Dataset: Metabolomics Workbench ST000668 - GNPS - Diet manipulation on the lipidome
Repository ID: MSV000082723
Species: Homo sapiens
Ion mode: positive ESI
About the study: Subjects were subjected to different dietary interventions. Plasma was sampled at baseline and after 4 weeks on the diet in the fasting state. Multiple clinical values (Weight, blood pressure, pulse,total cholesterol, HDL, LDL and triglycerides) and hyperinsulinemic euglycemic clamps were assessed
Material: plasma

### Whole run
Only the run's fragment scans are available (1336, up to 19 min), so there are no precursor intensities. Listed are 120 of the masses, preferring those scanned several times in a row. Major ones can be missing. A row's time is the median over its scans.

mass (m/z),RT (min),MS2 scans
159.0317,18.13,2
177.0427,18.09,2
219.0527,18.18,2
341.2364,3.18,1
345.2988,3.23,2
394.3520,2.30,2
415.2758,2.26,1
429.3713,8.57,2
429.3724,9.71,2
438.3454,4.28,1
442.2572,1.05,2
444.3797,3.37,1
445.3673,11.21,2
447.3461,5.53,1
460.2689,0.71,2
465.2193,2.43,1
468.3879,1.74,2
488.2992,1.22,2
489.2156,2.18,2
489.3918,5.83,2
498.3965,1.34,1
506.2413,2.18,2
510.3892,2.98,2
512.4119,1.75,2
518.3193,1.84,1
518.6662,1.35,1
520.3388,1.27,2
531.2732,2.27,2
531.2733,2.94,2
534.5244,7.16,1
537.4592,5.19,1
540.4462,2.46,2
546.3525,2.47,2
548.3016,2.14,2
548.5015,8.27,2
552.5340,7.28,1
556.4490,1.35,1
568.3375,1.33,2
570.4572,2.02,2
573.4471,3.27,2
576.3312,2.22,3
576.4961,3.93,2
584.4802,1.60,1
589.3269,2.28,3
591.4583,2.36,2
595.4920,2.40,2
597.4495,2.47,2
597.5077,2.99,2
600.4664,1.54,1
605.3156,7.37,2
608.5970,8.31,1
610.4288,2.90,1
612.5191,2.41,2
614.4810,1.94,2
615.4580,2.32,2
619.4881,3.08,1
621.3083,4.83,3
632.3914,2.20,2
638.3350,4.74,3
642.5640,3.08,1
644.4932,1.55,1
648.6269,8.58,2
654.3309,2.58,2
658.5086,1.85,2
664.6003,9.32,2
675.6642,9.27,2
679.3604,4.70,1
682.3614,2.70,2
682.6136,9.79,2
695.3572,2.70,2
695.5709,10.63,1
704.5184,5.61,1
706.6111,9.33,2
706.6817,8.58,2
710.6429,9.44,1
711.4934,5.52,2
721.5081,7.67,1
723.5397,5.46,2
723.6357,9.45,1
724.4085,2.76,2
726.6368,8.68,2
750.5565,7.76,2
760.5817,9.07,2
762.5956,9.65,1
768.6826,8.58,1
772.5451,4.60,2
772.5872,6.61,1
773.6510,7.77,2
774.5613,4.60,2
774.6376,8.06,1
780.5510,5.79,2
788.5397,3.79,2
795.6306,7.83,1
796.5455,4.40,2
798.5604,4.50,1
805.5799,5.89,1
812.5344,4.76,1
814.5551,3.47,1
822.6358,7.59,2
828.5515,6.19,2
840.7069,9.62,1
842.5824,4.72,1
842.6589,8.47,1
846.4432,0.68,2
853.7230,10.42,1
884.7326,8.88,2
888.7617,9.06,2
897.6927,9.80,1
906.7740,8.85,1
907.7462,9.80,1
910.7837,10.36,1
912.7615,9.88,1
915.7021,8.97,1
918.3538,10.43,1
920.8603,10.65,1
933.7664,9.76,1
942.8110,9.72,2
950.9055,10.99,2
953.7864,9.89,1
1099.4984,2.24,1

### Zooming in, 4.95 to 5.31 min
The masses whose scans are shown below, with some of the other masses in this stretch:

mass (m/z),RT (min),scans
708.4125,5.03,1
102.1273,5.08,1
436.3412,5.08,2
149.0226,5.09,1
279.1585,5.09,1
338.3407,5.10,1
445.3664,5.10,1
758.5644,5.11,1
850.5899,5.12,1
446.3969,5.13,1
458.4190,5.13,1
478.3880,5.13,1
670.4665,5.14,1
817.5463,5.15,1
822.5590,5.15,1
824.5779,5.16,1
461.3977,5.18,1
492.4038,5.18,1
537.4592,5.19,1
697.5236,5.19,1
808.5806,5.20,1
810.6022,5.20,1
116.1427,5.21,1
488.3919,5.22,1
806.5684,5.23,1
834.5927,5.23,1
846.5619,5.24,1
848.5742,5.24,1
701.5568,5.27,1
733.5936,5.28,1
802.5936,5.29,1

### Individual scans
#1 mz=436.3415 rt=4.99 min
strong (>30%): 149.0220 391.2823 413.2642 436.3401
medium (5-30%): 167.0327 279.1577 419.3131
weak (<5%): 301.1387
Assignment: Ion formula C26H46NO4+; adduct and structure open. This scan alone may not settle the call.

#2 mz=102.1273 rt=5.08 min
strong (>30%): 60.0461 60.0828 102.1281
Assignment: Best ion formula, uncertain: C6H16N+. Much of the strong signal is not assigned to this ion.

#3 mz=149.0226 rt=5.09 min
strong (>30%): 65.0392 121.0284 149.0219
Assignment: Ion formula C8H5O3+; adduct and structure open. May be an in-source fragment. (p = 0.92).
Peak formulas, by exact mass: 149.0219 precursor; 121.0284 C7H5O2+ (loss of CO); 65.0392 C5H5+ (loss of C3O3)

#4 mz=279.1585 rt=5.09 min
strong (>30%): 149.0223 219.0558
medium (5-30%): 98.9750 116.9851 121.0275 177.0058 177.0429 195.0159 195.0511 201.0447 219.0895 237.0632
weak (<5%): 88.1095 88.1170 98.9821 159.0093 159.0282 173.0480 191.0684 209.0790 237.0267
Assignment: Ion C16H23O4+, likely [M+H]+ of C16H22O4; structure open.

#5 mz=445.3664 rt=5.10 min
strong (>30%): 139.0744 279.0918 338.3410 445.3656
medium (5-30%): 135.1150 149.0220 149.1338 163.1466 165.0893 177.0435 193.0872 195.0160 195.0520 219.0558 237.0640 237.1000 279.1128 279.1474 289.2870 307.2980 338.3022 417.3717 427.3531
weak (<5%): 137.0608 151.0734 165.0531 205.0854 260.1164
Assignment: Ion C29H49O3+, likely [M+H]+ of C29H48O3; structure open.

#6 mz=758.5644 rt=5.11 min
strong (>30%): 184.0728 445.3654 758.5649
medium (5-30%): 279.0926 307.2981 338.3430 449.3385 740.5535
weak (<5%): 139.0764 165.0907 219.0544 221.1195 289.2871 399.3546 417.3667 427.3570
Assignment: PC 34:2, C42H80NO8P, [M+H]+; phosphatidylcholine by its class-specific fragments.
Peak formulas, by exact mass: 758.5649 precursor; 740.5535 C42H79NO7P+ (loss of H2O); 449.3385 C24H50O5P+; 445.3654 C29H49O3+; 338.3430 C22H44NO+; 307.2981 C21H39O+; 289.2871 C21H37+; 184.0728 C5H15NO4P+

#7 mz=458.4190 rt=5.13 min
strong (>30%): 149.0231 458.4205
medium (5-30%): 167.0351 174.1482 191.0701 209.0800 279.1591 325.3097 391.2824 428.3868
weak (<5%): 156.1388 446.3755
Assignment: Best ion formula, uncertain: C27H56NO4+. This scan alone may not settle the call.

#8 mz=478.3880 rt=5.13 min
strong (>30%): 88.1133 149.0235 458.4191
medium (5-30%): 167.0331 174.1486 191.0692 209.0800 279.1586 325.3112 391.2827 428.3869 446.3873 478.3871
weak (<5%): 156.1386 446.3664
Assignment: Best ion formula, uncertain: C29H52NO4+. This scan alone may not settle the call.

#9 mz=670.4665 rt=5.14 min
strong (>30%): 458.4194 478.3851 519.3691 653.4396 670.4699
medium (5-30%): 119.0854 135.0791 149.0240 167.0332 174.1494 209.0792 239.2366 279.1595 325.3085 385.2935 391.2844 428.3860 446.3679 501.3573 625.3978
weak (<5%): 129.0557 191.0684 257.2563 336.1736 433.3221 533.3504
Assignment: Neutral losses: NH3 to 653.4396. Candidate ion formulas, none certain: C40H64NO7+, score 0.73. Under C40H64NO7+: peaks explained: 653.4396 C40H61O7+, 519.3691 C31H51O6+, 501.3573 C31H49O5+, 458.4194 C27H56NO4+, 391.2844 C24H39O4+, 385.2935 C22H41O5+, 325.3085 C21H41O2+, 279.1595 C16H23O4+, 239.2366 C16H31O+, 209.0792 C11H13O4+, 174.1494 C9H20NO2+, 167.0332 C8H7O4+, 149.0240 C8H5O3+, 119.0854 C9H11+.

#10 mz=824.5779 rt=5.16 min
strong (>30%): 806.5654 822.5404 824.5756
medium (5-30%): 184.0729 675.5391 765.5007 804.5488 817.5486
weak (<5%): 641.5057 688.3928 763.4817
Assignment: A weak lead: PC 38:5;O, C46H82NO9P, [M+H]+. This scan alone may not settle the call. (p = 0.66).
Peak formulas, by exact mass: 824.5756 precursor; 806.5654 C46H81NO8P+ (loss of H2O); 765.5007 C43H74O9P+ (loss of C3H9N); 641.5057 C41H70O3P+; 184.0729 C5H15NO4P+

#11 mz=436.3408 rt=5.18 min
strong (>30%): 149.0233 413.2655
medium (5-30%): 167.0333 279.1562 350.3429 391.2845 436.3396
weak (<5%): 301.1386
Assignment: Ion formula C26H46NO4+; adduct and structure open. May be an in-source fragment.

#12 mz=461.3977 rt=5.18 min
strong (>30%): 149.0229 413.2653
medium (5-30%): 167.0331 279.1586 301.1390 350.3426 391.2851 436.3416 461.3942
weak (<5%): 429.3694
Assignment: Best ion formula, uncertain: C30H53O3+. This scan alone may not settle the call. Much of the strong signal is not assigned to this ion.

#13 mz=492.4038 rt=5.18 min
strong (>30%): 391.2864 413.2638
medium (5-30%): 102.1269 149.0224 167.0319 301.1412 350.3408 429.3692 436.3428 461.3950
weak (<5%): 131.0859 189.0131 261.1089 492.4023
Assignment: Best ion formula, uncertain: C30H54NO4+. This scan alone may not settle the call.

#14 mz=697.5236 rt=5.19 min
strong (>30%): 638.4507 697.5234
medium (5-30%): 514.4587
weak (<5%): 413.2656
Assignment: [M+Na]+ of SM 32:1;O2, C37H75N2O6P. (p = 0.95).
Peak formulas, by exact mass: 697.5234 precursor; 638.4507 C34H66NNaO6P+ (loss of C3H9N)

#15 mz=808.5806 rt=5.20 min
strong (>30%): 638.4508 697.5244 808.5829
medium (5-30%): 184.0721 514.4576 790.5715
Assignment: Best ion formula, uncertain: C46H83NO8P+. This scan alone may not settle the call.

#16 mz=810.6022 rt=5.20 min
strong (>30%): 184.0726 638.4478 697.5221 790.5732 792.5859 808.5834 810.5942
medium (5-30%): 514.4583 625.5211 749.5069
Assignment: Ion C46H85NO8P+, likely [M+H]+ of C46H84NO8P; structure open. (p = 0.92). Class: Glycerophospholipids.
Peak formulas, by exact mass: 810.5942 precursor; 792.5859 C46H83NO7P+ (loss of H2O); 184.0726 C5H15NO4P+

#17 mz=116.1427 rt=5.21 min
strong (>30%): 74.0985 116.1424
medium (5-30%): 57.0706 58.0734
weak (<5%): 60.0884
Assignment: Best ion formula, uncertain: C7H18N+. This scan alone may not settle the call.

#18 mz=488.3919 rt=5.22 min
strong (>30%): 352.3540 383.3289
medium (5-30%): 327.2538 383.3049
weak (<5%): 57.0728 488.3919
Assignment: Best ion formula, uncertain: C27H54NO6+. This scan alone may not settle the call.

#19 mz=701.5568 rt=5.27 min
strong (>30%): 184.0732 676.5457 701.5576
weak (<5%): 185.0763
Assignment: Lipid: SM 34:2;O2 (C39H77N2O6P, [M+H]+). Only the total of carbons and double bonds is known.
Peak formulas, by exact mass: 701.5576 precursor; 184.0732 C5H15NO4P+

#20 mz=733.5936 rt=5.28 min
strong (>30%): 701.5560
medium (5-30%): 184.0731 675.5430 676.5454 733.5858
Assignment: Candidate ion formulas, none certain: C40H81N2O9+, score 0.17.

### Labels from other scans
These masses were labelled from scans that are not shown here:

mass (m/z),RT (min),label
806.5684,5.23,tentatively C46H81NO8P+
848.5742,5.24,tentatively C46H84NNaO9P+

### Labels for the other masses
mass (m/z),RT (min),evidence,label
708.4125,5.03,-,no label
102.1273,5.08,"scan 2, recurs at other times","tentatively C6H16N+ (the spectrum may be mixed) (perhaps background, or a peak's tail)"
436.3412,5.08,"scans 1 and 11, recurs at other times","probably C26H46NO4+ (perhaps background, or a peak's tail)"
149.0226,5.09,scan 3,C8H5O3+
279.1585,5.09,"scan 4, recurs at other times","probably C16H22O4 [M+H]+ (perhaps background, or a peak's tail)"
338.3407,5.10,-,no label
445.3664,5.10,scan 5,probably C29H48O3 [M+H]+
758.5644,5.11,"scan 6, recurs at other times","PC 34:2, C42H80NO8P [M+H]+ (perhaps background, or a peak's tail)"
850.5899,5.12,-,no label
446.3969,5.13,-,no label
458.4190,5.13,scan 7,tentatively C27H56NO4+
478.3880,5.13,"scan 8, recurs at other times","tentatively C29H52NO4+ (perhaps background, or a peak's tail)"
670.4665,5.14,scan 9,no label
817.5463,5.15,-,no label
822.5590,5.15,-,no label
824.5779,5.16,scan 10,"tentatively PC 38:5;O, C46H82NO9P [M+H]+"
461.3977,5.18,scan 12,tentatively C30H53O3+ (the spectrum may be mixed)
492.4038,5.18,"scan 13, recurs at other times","tentatively C30H54NO4+ (perhaps background, or a peak's tail)"
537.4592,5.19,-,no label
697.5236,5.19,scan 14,"SM 32:1;O2, C37H75N2O6P [M+Na]+"
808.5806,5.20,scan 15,tentatively C46H83NO8P+
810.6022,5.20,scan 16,probably C46H84NO8P [M+H]+
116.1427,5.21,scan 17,tentatively C7H18N+
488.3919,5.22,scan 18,tentatively C27H54NO6+
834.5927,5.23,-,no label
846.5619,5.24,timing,probably [M+Na]+ of the molecule that gives 824.5779 (tentatively PC 38:5;O)
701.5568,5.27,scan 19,"SM 34:2;O2, C39H77N2O6P [M+H]+"
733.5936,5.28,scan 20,no label
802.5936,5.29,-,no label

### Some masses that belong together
- At 5.16 min, 2 masses probably come from one molecule, tentatively PC 38:5;O (C46H82NO9P): 824.5779 [M+H]+ and 846.5619 [M+Na]+.